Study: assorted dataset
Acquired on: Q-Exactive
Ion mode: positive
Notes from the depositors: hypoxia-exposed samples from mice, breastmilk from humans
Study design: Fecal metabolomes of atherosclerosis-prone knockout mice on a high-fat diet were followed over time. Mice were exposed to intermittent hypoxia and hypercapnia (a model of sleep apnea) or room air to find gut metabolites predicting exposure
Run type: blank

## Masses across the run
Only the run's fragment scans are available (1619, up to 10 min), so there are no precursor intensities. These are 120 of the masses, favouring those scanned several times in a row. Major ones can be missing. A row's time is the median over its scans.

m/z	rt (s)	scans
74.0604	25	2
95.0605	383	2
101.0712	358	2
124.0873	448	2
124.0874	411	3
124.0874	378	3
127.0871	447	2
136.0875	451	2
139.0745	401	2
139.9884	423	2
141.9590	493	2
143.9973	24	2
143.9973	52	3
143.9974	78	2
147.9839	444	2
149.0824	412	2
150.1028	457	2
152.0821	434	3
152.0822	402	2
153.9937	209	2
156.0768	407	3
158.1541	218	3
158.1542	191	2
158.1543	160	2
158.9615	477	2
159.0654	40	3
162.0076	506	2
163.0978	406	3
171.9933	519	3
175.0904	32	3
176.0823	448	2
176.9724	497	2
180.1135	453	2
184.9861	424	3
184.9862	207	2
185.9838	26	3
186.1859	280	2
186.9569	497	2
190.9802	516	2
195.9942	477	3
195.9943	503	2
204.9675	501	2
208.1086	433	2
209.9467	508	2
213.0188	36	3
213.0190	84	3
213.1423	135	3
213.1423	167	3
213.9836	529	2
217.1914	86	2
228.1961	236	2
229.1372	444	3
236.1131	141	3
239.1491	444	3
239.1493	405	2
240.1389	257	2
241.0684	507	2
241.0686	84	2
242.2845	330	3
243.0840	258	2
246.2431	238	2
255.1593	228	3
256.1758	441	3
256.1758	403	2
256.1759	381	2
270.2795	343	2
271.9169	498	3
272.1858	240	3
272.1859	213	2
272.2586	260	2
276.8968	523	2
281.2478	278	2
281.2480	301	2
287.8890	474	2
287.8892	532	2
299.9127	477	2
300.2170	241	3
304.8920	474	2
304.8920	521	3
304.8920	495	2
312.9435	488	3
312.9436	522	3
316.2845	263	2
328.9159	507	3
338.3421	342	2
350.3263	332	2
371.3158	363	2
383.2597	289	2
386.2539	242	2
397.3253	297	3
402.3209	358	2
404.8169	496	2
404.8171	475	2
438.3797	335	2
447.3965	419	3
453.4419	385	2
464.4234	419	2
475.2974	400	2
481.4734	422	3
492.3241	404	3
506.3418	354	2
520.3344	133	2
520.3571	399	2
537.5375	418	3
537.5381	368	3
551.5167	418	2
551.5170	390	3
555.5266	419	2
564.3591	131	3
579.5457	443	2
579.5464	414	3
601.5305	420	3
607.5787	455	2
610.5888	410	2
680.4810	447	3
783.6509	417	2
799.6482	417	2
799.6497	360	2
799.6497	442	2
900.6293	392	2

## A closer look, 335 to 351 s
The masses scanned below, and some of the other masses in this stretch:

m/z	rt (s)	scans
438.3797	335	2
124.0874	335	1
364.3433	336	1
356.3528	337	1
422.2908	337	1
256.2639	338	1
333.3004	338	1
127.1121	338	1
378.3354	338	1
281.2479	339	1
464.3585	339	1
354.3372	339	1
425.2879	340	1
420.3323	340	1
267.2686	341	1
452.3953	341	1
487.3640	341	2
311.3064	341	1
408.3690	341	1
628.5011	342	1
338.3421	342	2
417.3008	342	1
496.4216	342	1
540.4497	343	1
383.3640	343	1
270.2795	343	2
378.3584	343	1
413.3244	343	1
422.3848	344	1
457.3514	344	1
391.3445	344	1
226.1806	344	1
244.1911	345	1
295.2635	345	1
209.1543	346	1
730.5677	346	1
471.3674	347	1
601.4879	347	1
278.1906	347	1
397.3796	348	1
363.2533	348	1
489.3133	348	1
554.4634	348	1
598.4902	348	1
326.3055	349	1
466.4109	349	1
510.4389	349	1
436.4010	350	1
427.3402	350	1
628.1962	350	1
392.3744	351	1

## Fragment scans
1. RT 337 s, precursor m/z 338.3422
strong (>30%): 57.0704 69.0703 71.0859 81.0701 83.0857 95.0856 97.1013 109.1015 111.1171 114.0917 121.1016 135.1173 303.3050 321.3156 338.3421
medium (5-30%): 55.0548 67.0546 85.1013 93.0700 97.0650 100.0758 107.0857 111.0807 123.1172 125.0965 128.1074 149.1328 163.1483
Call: The ion is C22H44NO+.
Assigned peaks:
m/z 55.0548 C4H7+
m/z 57.0704 C4H9+
m/z 67.0546 C5H7+
m/z 69.0703 C5H9+
m/z 71.0859 C5H11+
m/z 81.0701 C6H9+
m/z 83.0857 C6H11+
m/z 85.1013 C6H13+
m/z 93.0700 C7H9+
m/z 95.0856 C7H11+
m/z 97.0650 C6H9O+
m/z 97.1013 C7H13+
m/z 100.0758 C5H10NO+
m/z 107.0857 C8H11+
m/z 109.1015 C8H13+
m/z 111.0807 C7H11O+
m/z 111.1171 C8H15+
m/z 114.0917 C6H12NO+
m/z 121.1016 C9H13+
m/z 123.1172 C9H15+
m/z 125.0965 C8H13O+
m/z 128.1074 C7H14NO+
m/z 135.1173 C10H15+
m/z 149.1328 C11H17+
m/z 163.1483 C12H19+
m/z 303.3050 C22H39+ (H2O + NH3 lost)
m/z 321.3156 C22H41O+ (NH3 lost)
m/z 338.3421 precursor

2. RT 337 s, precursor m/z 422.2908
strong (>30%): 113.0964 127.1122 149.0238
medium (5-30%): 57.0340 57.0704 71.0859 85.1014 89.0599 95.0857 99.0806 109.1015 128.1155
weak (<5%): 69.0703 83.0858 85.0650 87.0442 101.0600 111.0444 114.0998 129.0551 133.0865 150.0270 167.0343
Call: Tentative composition C24H40NO5+.
Assigned peaks:
m/z 57.0340 C3H5O+
m/z 57.0704 C4H9+
m/z 69.0703 C5H9+
m/z 71.0859 C5H11+
m/z 85.0650 C5H9O+
m/z 85.1014 C6H13+
m/z 95.0857 C7H11+
m/z 99.0806 C6H11O+
m/z 109.1015 C8H13+
m/z 113.0964 C7H13O+
m/z 127.1122 C8H15O+
m/z 149.0238 C8H5O3+

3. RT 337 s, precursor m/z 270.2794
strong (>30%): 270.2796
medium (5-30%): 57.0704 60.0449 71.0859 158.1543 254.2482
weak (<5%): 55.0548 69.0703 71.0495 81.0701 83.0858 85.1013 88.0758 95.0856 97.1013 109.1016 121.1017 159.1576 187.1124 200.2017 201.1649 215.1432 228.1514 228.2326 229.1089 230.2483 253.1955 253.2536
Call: Ion C17H36NO+, likely [M+H]+ of C17H35NO; structure open.
Possible structures for C17H35NO [M+H]+ (probability):
N-(2-ethylhexyl)-3,5,5-trimethylhexanamide, CCCCC(CC)CNC(=O)CC(C)CC(C)(C)C: 0.13
CCCCCCCCNC(=O)CC(C)CC(C)(C)C (in silico): 0.03
something else: 0.84
Assigned peaks:
m/z 55.0548 C4H7+
m/z 57.0704 C4H9+
m/z 60.0449 C2H6NO+
m/z 69.0703 C5H9+
m/z 71.0495 C4H7O+
m/z 71.0859 C5H11+
m/z 81.0701 C6H9+
m/z 83.0858 C6H11+
m/z 85.1013 C6H13+
m/z 88.0758 C4H10NO+
m/z 95.0856 C7H11+
m/z 97.1013 C7H13+
m/z 109.1016 C8H13+
m/z 121.1017 C9H13+
m/z 158.1543 C9H20NO+
m/z 200.2017 C12H26NO+ (C5H10 lost)
m/z 228.2326 C14H30NO+ (C3H6 lost)
m/z 230.2483 C14H32NO+ (C3H4 lost)
m/z 253.2536 C17H33O+ (NH3 lost)
m/z 254.2482 C16H32NO+ (CH4 lost)
m/z 270.2796 precursor

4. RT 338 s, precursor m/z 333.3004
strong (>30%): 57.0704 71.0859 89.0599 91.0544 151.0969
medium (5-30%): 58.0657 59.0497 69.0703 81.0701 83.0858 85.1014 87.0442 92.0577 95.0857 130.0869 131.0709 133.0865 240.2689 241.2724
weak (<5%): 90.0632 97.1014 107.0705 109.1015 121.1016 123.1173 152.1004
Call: Tentatively 2-[2-(2-tridecoxyethoxy)ethoxy]ethanol, CCCCCCCCCCCCCOCCOCCOCCO or a related isomer (C19H40O4, [M+H]+). Likely class: Organooxygen compounds.
Assigned peaks:
m/z 57.0704 C4H9+
m/z 59.0497 C3H7O+
m/z 69.0703 C5H9+
m/z 71.0859 C5H11+
m/z 81.0701 C6H9+
m/z 83.0858 C6H11+
m/z 85.1014 C6H13+
m/z 87.0442 C4H7O2+
m/z 91.0544 C7H7+
m/z 95.0857 C7H11+
m/z 97.1014 C7H13+
m/z 107.0705 C4H11O3+
m/z 109.1015 C8H13+
m/z 131.0709 C6H11O3+
m/z 151.0969 C6H15O4+

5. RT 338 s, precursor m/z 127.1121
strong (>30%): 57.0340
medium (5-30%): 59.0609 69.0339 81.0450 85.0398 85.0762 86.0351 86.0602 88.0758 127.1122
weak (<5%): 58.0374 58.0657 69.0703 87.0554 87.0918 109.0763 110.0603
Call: Ion C8H15O+, likely [M+H]+ of C8H14O; structure open.
Possible structures for C8H14O [M+H]+ (probability):
octenal, CCCCCC=CC=O: 0.23
5-methylhept-4-en-3-one, CCC(=O)C=C(C)CC: 0.07
something else: 0.70
Assigned peaks:
m/z 57.0340 C3H5O+ (C5H10 lost)
m/z 69.0339 C4H5O+ (C4H10 lost)
m/z 127.1122 precursor

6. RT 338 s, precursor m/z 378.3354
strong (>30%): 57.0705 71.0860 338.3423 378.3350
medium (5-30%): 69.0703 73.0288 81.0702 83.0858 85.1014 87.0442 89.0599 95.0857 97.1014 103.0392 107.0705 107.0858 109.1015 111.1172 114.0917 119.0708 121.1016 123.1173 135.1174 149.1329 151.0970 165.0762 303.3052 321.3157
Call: Ion C22H45NNaO2+, likely [M+Na]+ of C22H45NO2; structure open. This ion alone may not settle the call.
Assigned peaks:
m/z 57.0705 C4H9+
m/z 69.0703 C5H9+
m/z 71.0860 C5H11+
m/z 73.0288 C3H5O2+
m/z 81.0702 C6H9+
m/z 83.0858 C6H11+
m/z 85.1014 C6H13+
m/z 87.0442 C4H7O2+
m/z 95.0857 C7H11+
m/z 97.1014 C7H13+
m/z 107.0858 C8H11+
m/z 109.1015 C8H13+
m/z 111.1172 C8H15+
m/z 114.0917 C6H12NO+
m/z 121.1016 C9H13+
m/z 123.1173 C9H15+
m/z 135.1174 C10H15+
m/z 149.1329 C11H17+
m/z 303.3052 C22H39+
m/z 321.3157 C22H41O+
m/z 338.3423 C22H44NO+ (HNaO lost)
m/z 378.3350 precursor

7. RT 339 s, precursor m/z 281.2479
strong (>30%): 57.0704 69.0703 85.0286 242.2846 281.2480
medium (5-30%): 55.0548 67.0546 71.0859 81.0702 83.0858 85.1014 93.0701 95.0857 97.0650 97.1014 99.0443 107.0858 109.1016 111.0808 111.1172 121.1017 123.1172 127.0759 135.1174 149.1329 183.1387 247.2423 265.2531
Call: The ion is C18H33O2+.
Possible structures for C18H32O2 [M+H]+ (probability):
CCCCCCCCCCCCC1CC(=O)C=C(C)O1 (in silico): 0.13
5,5-dihexylcyclohexane-1,3-dione, CCCCCCC1(CCCCCC)CC(=O)CC(=O)C1: 0.07
something else: 0.80
Assigned peaks:
m/z 55.0548 C4H7+
m/z 57.0704 C4H9+
m/z 67.0546 C5H7+
m/z 69.0703 C5H9+
m/z 71.0859 C5H11+
m/z 81.0702 C6H9+
m/z 83.0858 C6H11+
m/z 85.0286 C4H5O2+
m/z 85.1014 C6H13+
m/z 93.0701 C7H9+
m/z 95.0857 C7H11+
m/z 97.0650 C6H9O+
m/z 97.1014 C7H13+
m/z 99.0443 C5H7O2+
m/z 107.0858 C8H11+
m/z 109.1016 C8H13+
m/z 111.0808 C7H11O+
m/z 111.1172 C8H15+
m/z 121.1017 C9H13+
m/z 123.1172 C9H15+
m/z 127.0759 C7H11O2+
m/z 135.1174 C10H15+
m/z 149.1329 C11H17+
m/z 183.1387 C11H19O2+ (C7H14 lost)
m/z 281.2480 precursor

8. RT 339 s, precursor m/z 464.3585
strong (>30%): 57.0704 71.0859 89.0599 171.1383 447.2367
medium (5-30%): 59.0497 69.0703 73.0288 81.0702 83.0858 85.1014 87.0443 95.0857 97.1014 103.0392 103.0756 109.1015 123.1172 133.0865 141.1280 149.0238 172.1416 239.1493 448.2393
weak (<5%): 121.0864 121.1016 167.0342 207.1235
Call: Fragments with one fitting formula: 141.1280 C9H17O+, 133.0865 C6H13O3+, 123.1172 C9H15+, 109.1015 C8H13+, 103.0392 C4H7O3+, 97.1014 C7H13+, 95.0857 C7H11+, 89.0599 C4H9O2+, 87.0443 C4H7O2+, 85.1014 C6H13+, 83.0858 C6H11+, 81.0702 C6H9+, 73.0288 C3H5O2+, 71.0859 C5H11+, 69.0703 C5H9+, 59.0497 C3H7O+, 57.0704 C4H9+. Possible markers: 133.0865 (polyethylene glycol unit), 89.0599 (polyethylene glycol unit).

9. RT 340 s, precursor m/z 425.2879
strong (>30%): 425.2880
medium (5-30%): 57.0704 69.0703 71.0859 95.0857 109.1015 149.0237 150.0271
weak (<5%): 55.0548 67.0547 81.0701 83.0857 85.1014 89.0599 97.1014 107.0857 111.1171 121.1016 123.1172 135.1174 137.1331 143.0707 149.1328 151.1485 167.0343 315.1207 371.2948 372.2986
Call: The ion is C22H42NaO6+. This ion alone may not settle the call.
Assigned peaks:
m/z 55.0548 C4H7+
m/z 57.0704 C4H9+
m/z 67.0547 C5H7+
m/z 69.0703 C5H9+
m/z 71.0859 C5H11+
m/z 81.0701 C6H9+
m/z 83.0857 C6H11+
m/z 85.1014 C6H13+
m/z 95.0857 C7H11+
m/z 97.1014 C7H13+
m/z 107.0857 C8H11+
m/z 109.1015 C8H13+
m/z 111.1171 C8H15+
m/z 121.1016 C9H13+
m/z 123.1172 C9H15+
m/z 135.1174 C10H15+
m/z 137.1331 C10H17+
m/z 143.0707 C7H11O3+
m/z 149.1328 C11H17+
m/z 151.1485 C11H19+
m/z 425.2880 precursor

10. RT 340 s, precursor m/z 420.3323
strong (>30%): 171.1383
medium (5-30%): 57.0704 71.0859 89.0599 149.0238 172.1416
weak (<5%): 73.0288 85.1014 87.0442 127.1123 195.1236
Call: [M+NH4]+ of C22H42O6, probably Triethylene glycol bis(2-ethylhexanoate), CCCCC(CC)C(=O)OCCOCCOCCOC(=O)C(CC)CCCC.
Possible structures for C22H42O6 [M+NH4]+ (probability):
Triethylene glycol bis(2-ethylhexanoate), CCCCC(CC)C(=O)OCCOCCOCCOC(=O)C(CC)CCCC: 0.83
something else: 0.17
Assigned peaks:
m/z 57.0704 C4H9+ (*CCCC)
m/z 71.0859 C5H11+
m/z 127.1123 C8H15O+ (*C(=O)C(CC)CCCC)
m/z 171.1383 C10H19O2+ (*CCOC(=O)C(CC)CCCC)

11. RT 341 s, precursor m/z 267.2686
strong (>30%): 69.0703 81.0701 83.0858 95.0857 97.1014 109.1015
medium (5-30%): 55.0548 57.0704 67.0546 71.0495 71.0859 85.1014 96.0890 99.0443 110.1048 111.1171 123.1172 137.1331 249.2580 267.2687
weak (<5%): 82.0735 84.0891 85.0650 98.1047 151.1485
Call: A weak lead: FOH 18:2, C18H34O, [M+H]+.
Assigned peaks:
m/z 55.0548 C4H7+
m/z 57.0704 C4H9+
m/z 67.0546 C5H7+
m/z 69.0703 C5H9+
m/z 71.0495 C4H7O+
m/z 71.0859 C5H11+
m/z 81.0701 C6H9+
m/z 83.0858 C6H11+
m/z 85.1014 C6H13+
m/z 95.0857 C7H11+
m/z 97.1014 C7H13+
m/z 109.1015 C8H13+
m/z 111.1171 C8H15+
m/z 123.1172 C9H15+
m/z 137.1331 C10H17+
m/z 151.1485 C11H19+
m/z 249.2580 C18H33+ (H2O lost)
m/z 267.2687 precursor

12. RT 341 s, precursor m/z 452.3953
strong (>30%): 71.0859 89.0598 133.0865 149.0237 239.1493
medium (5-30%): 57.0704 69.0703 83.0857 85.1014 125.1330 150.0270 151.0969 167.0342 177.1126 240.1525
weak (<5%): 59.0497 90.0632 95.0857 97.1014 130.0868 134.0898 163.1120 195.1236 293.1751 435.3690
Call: Tentatively CCCCCCCCCCCCCCOCCOCCOCCOCCOCCO or a related isomer (C24H50O6, [M+NH4]+).
Possible structures for C24H50O6 [M+NH4]+ (probability):
CCCCCCCCCCCCCCOCCOCCOCCOCCOCCO: 0.32
something else: 0.68
Assigned peaks:
m/z 57.0704 C4H9+
m/z 69.0703 C5H9+
m/z 71.0859 C5H11+
m/z 83.0857 C6H11+
m/z 85.1014 C6H13+
m/z 125.1330 C9H17+
m/z 151.0969 C6H15O4+
m/z 239.1493 C10H23O6+

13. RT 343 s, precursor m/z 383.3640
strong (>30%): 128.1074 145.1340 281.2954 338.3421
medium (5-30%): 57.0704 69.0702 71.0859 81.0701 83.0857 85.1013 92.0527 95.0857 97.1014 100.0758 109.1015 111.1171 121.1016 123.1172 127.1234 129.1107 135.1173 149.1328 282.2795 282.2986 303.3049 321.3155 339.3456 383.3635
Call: Mass differences fit CH3NO to 338.3421. Candidate ion formulas, none certain: C23H47N2O2+, score 0.65. The first would be C23H46N2O2 as [M+H]+. Under C23H47N2O2+: fragments: 338.3421 C22H44NO+, 321.3155 C22H41O+, 303.3049 C22H39+, 282.2795 C18H36NO+, 281.2954 C18H37N2+, 149.1328 C11H17+, 145.1340 C7H17N2O+, 135.1173 C10H15+, 128.1074 C7H14NO+, 127.1234 C7H15N2+, 123.1172 C9H15+, 121.1016 C9H13+, 111.1171 C8H15+, 109.1015 C8H13+, 100.0758 C5H10NO+, 97.1014 C7H13+, 95.0857 C7H11+, 85.1013 C6H13+, 83.0857 C6H11+, 81.0701 C6H9+, 71.0859 C5H11+, 69.0702 C5H9+, 57.0704 C4H9+.

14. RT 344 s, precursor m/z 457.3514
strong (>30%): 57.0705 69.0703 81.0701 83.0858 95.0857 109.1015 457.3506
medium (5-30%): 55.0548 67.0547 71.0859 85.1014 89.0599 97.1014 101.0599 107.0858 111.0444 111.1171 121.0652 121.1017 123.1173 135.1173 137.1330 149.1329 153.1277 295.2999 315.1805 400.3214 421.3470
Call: Elutes with scan 12, and together they fit one molecule, C24H50O6, as [M+NH4]+ there and [M+Na]+ here. Tentatively CCCCCCCCCCCCCCOCCOCCOCCOCCOCCO or a related isomer (C24H50O6, [M+Na]+). This ion alone may not settle the call.
Assigned peaks:
m/z 55.0548 C4H7+
m/z 57.0705 C4H9+
m/z 67.0547 C5H7+
m/z 69.0703 C5H9+
m/z 71.0859 C5H11+
m/z 81.0701 C6H9+
m/z 83.0858 C6H11+
m/z 85.1014 C6H13+
m/z 95.0857 C7H11+
m/z 97.1014 C7H13+
m/z 101.0599 C5H9O2+
m/z 107.0858 C8H11+
m/z 109.1015 C8H13+
m/z 111.0444 C6H7O2+
m/z 111.1171 C8H15+
m/z 121.0652 C8H9O+
m/z 121.1017 C9H13+
m/z 123.1173 C9H15+
m/z 135.1173 C10H15+
m/z 137.1330 C10H17+
m/z 149.1329 C11H17+
m/z 153.1277 C10H17O+
m/z 295.2999 C20H39O+
m/z 315.1805 C14H28NaO6+
m/z 457.3506 precursor

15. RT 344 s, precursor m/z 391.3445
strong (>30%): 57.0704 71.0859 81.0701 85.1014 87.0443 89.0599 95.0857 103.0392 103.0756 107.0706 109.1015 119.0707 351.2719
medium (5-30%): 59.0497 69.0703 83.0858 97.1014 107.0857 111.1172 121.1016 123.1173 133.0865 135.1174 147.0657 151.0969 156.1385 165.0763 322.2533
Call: Fragments with one fitting formula: 135.1174 C10H15+, 133.0865 C6H13O3+, 123.1173 C9H15+, 121.1016 C9H13+, 119.0707 C5H11O3+, 111.1172 C8H15+, 109.1015 C8H13+, 107.0857 C8H11+, 107.0706 C4H11O3+, 103.0392 C4H7O3+, 97.1014 C7H13+, 95.0857 C7H11+, 89.0599 C4H9O2+, 87.0443 C4H7O2+, 85.1014 C6H13+, 83.0858 C6H11+, 81.0701 C6H9+, 71.0859 C5H11+, 69.0703 C5H9+, 59.0497 C3H7O+, 57.0704 C4H9+. Possible markers: 133.0865 (polyethylene glycol unit), 89.0599 (polyethylene glycol unit).

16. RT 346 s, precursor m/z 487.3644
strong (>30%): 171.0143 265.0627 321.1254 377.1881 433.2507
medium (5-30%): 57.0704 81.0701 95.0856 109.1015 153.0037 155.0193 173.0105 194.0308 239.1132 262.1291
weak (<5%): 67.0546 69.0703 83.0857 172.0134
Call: Fragments with one fitting formula: 109.1015 C8H13+, 95.0856 C7H11+, 81.0701 C6H9+, 57.0704 C4H9+.

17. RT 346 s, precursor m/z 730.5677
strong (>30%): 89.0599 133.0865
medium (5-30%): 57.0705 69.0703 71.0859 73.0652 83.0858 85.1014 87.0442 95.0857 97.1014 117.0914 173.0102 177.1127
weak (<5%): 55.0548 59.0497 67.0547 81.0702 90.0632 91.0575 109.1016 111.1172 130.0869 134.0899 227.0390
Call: Tentative composition C37H80NO12+.
Possible structures for C37H76O12 [M+NH4]+ (probability):
CCCCCCCCCCCCCCCOCCOCCOCCOCCOCCOCCOCCOCCOCCOCCOCCO: 0.50
something else: 0.50
Assigned peaks:
m/z 57.0705 C4H9+
m/z 69.0703 C5H9+
m/z 71.0859 C5H11+
m/z 73.0652 C4H9O+
m/z 81.0702 C6H9+
m/z 83.0858 C6H11+
m/z 85.1014 C6H13+
m/z 87.0442 C4H7O2+
m/z 89.0599 C4H9O2+
m/z 95.0857 C7H11+
m/z 97.1014 C7H13+
m/z 117.0914 C6H13O2+
m/z 133.0865 C6H13O3+
m/z 177.1127 C8H17O4+

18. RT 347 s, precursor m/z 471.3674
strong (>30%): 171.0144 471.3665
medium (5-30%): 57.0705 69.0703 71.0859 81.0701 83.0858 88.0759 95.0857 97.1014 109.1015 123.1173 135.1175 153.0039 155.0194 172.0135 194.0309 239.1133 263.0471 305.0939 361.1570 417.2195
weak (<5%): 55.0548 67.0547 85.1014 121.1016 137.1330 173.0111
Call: Tentative composition C25H52NaO6+. This ion alone may not settle the call.

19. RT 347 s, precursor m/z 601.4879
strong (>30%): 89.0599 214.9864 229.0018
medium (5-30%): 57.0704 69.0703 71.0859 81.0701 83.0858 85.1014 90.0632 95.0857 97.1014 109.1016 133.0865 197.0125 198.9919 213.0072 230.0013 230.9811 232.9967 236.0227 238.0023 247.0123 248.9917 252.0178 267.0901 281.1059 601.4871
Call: Fragments with one fitting formula: 133.0865 C6H13O3+, 109.1016 C8H13+, 97.1014 C7H13+, 95.0857 C7H11+, 89.0599 C4H9O2+, 85.1014 C6H13+, 83.0858 C6H11+, 81.0701 C6H9+, 71.0859 C5H11+, 69.0703 C5H9+, 57.0704 C4H9+. Possible markers: 133.0865 (polyethylene glycol unit), 89.0599 (polyethylene glycol unit).

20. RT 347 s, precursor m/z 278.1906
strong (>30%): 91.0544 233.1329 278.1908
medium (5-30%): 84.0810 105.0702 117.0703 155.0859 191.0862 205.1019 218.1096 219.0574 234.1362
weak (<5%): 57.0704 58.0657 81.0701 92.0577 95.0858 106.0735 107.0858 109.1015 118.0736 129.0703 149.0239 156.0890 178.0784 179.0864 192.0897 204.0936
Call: [M+H]+ of Amitriptyline (C20H23N); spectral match. CN(C)CCC=C1c2ccccc2CCc2ccccc21.
Assigned peaks:
m/z 58.0657 C3H8N+ dimethyliminium
m/z 84.0810 C5H10N+
m/z 91.0544 C7H7+ benzyl/tropylium
m/z 105.0702 C8H9+
m/z 117.0703 C9H9+
m/z 129.0703 C10H9+
m/z 155.0859 C12H11+
m/z 179.0864 C14H11+ (C6H13N lost)
m/z 191.0862 C15H11+ (C5H13N lost)
m/z 205.1019 C16H13+ (*C=C1c2ccccc2CCc2ccccc21)
m/z 218.1096 C17H14+•
m/z 233.1329 C18H17+ (C2H7N lost)
m/z 278.1908 precursor

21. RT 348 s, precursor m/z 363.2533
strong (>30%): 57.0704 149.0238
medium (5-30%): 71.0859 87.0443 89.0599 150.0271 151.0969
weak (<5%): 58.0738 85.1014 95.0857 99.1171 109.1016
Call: Tentatively Diheptyl phthalate, CCCCCCCOC(=O)c1ccccc1C(=O)OCCCCCCC or a related isomer (C22H34O4, [M+H]+). Likely class: Benzene and substituted derivatives.
Assigned peaks:
m/z 57.0704 C4H9+
m/z 71.0859 C5H11+
m/z 87.0443 C4H7O2+
m/z 95.0857 C7H11+
m/z 149.0238 C8H5O3+
m/z 151.0969 C6H15O4+

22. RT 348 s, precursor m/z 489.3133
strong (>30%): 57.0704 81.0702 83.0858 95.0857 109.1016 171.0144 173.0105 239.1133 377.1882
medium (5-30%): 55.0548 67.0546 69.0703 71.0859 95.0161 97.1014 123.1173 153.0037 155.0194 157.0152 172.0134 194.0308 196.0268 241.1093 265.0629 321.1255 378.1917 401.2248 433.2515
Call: Mass differences fit C4H8 to 433.2515. Fragments with one fitting formula: 123.1173 C9H15+, 109.1016 C8H13+, 97.1014 C7H13+, 95.0857 C7H11+, 83.0858 C6H11+, 81.0702 C6H9+, 71.0859 C5H11+, 69.0703 C5H9+, 67.0546 C5H7+, 57.0704 C4H9+, 55.0548 C4H7+.

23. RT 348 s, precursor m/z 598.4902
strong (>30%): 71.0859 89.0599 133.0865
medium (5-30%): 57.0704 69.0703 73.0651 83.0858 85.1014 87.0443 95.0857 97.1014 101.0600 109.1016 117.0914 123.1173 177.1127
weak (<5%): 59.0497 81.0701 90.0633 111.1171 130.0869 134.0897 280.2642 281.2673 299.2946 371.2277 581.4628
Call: Tentatively CCCCCCCCCCCCCCCOCCOCCOCCOCCOCCOCCOCCOCCO or a related isomer (C31H64O9, [M+NH4]+).
Assigned peaks:
m/z 57.0704 C4H9+
m/z 59.0497 C3H7O+
m/z 69.0703 C5H9+
m/z 71.0859 C5H11+
m/z 73.0651 C4H9O+
m/z 81.0701 C6H9+
m/z 83.0858 C6H11+
m/z 85.1014 C6H13+
m/z 87.0443 C4H7O2+
m/z 95.0857 C7H11+
m/z 97.1014 C7H13+
m/z 101.0600 C5H9O2+
m/z 109.1016 C8H13+
m/z 117.0914 C6H13O2+
m/z 123.1173 C9H15+
m/z 280.2642 C18H34NO+

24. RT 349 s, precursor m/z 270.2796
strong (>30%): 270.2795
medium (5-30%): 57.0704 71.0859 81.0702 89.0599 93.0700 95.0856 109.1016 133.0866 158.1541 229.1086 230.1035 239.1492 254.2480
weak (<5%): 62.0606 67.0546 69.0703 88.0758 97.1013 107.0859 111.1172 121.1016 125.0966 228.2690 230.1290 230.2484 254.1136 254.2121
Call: Tentative composition C17H36NO+.
Assigned peaks:
m/z 57.0704 C4H9+
m/z 62.0606 C2H8NO+
m/z 67.0546 C5H7+
m/z 69.0703 C5H9+
m/z 71.0859 C5H11+
m/z 81.0702 C6H9+
m/z 88.0758 C4H10NO+
m/z 93.0700 C7H9+
m/z 95.0856 C7H11+
m/z 97.1013 C7H13+
m/z 107.0859 C8H11+
m/z 109.1016 C8H13+
m/z 111.1172 C8H15+
m/z 121.1016 C9H13+
m/z 125.0966 C8H13O+
m/z 158.1541 C9H20NO+
m/z 228.2690 C15H34N+ (C2H2O lost)
m/z 230.2484 C14H32NO+ (C3H4 lost)
m/z 254.2480 C16H32NO+ (CH4 lost)
m/z 270.2795 precursor

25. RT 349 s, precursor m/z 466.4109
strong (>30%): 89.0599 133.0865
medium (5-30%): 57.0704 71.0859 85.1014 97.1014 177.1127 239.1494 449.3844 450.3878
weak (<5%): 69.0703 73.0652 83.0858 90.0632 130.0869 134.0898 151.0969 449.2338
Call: Tentatively CCCCCCCCCCCCCCCOCCOCCOCCOCCOCCO or a related isomer (C25H52O6, [M+NH4]+).
Assigned peaks:
m/z 57.0704 C4H9+
m/z 69.0703 C5H9+
m/z 71.0859 C5H11+
m/z 83.0858 C6H11+
m/z 85.1014 C6H13+
m/z 97.1014 C7H13+
m/z 151.0969 C6H15O4+
m/z 239.1494 C10H23O6+
m/z 449.3844 C25H53O6+ (NH3 lost)

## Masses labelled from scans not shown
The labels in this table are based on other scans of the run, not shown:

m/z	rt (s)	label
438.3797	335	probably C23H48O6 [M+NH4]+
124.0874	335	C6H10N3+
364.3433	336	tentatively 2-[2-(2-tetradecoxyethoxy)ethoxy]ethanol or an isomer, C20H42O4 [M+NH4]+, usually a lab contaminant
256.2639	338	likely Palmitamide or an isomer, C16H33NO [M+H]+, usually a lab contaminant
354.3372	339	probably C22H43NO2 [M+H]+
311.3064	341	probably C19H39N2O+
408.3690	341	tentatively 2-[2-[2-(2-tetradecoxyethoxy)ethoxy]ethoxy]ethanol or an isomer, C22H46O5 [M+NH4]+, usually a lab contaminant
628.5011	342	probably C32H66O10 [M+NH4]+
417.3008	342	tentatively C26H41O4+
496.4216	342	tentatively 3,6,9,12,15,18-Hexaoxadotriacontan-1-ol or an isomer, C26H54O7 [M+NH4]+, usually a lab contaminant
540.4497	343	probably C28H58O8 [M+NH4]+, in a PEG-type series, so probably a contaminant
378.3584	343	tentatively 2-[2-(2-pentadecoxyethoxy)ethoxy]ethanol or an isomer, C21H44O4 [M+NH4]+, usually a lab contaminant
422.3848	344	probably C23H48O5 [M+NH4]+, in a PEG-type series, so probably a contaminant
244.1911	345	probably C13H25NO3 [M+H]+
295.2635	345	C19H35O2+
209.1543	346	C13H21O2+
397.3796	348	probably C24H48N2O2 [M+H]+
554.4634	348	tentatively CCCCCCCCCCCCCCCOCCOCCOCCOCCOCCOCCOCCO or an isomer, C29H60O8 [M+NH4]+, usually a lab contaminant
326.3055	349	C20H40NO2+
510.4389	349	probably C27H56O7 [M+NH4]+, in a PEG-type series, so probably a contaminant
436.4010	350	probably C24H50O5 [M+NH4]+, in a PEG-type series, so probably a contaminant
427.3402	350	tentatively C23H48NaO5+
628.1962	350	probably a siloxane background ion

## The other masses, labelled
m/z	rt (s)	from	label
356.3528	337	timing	probably [M+H]+ of the molecule that gives 378.3354 (C22H45NO2)
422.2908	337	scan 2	tentatively C24H40NO5+
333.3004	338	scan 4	tentatively 2-[2-(2-tridecoxyethoxy)ethoxy]ethanol or an isomer, C19H40O4 [M+H]+, usually a lab contaminant
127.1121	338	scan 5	probably C8H14O [M+H]+
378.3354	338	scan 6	probably C22H45NO2 [M+Na]+
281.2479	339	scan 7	C18H33O2+
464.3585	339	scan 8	not assigned
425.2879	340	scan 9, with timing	probably [M+Na]+ of the molecule that gives 420.3323 (likely Triethylene glycol bis(2-ethylhexanoate)), usually a lab contaminant
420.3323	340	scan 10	likely Triethylene glycol bis(2-ethylhexanoate), C22H42O6 [M+NH4]+, usually a lab contaminant
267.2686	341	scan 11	tentatively FOH 18:2, C18H34O [M+H]+
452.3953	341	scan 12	tentatively CCCCCCCCCCCCCCOCCOCCOCCOCCOCCO or an isomer, C24H50O6 [M+NH4]+, usually a lab contaminant
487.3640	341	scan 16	not assigned
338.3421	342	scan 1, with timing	probably [M+H-H2O]+ of the molecule that gives 378.3354 (C22H45NO2)
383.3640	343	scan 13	not assigned
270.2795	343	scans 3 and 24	probably C17H35NO [M+H]+
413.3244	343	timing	probably [M+Na]+ of the molecule that gives 408.3690 (C22H46O5), usually a lab contaminant
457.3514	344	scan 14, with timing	probably [M+Na]+ of the molecule that gives 452.3953 (tentatively CCCCCCCCCCCCCCOCCOCCOCCOCCOCCO or an isomer), usually a lab contaminant
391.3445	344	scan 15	not assigned
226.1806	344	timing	probably [M+H-H2O]+ of the molecule that gives 244.1911 (C13H25NO3)
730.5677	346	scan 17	tentatively C37H80NO12+
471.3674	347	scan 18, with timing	probably [M+Na]+ of the molecule that gives 466.4109 (tentatively CCCCCCCCCCCCCCCOCCOCCOCCOCCOCCO or an isomer), usually a lab contaminant
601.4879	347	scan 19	not assigned
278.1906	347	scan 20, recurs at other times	putatively Amitriptyline, C20H23N [M+H]+ (perhaps background, or a peak's tail)
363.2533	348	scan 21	tentatively Diheptyl phthalate or an isomer, C22H34O4 [M+H]+, usually a lab contaminant
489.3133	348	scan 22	not assigned
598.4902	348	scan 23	tentatively CCCCCCCCCCCCCCCOCCOCCOCCOCCOCCOCCOCCOCCO or an isomer, C31H64O9 [M+NH4]+, usually a lab contaminant
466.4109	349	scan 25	tentatively CCCCCCCCCCCCCCCOCCOCCOCCOCCOCCO or an isomer, C25H52O6 [M+NH4]+, usually a lab contaminant
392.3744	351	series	probably a PEG-type polymer or detergent, in a series 44.026 Da apart in neutral mass

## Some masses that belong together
- At 338 s, 3 masses probably come from one molecule, C22H45NO2: 378.3354 [M+Na]+, 356.3528 [M+H]+ and 338.3421 [M+H-H2O]+.
- At 340 s, 2 masses probably come from one molecule, likely Triethylene glycol bis(2-ethylhexanoate) (C22H42O6), usually a lab contaminant: 420.3323 [M+NH4]+ and 425.2879 [M+Na]+.
- At 341 s, 2 masses probably come from one molecule, tentatively CCCCCCCCCCCCCCOCCOCCOCCOCCOCCO or an isomer (C24H50O6), usually a lab contaminant: 452.3953 [M+NH4]+ and 457.3514 [M+Na]+.
- At 341 s, 2 masses probably come from one molecule, tentatively 2-[2-[2-(2-tetradecoxyethoxy)ethoxy]ethoxy]ethanol or an isomer (C22H46O5), usually a lab contaminant: 408.3690 [M+NH4]+ and 413.3244 [M+Na]+.
- At 345 s, 2 masses probably come from one molecule, C13H25NO3: 244.1911 [M+H]+ and 226.1806 [M+H-H2O]+.
- At 349 s, 2 masses probably come from one molecule, tentatively CCCCCCCCCCCCCCCOCCOCCOCCOCCOCCO or an isomer (C25H52O6), usually a lab contaminant: 466.4109 [M+NH4]+ and 471.3674 [M+Na]+.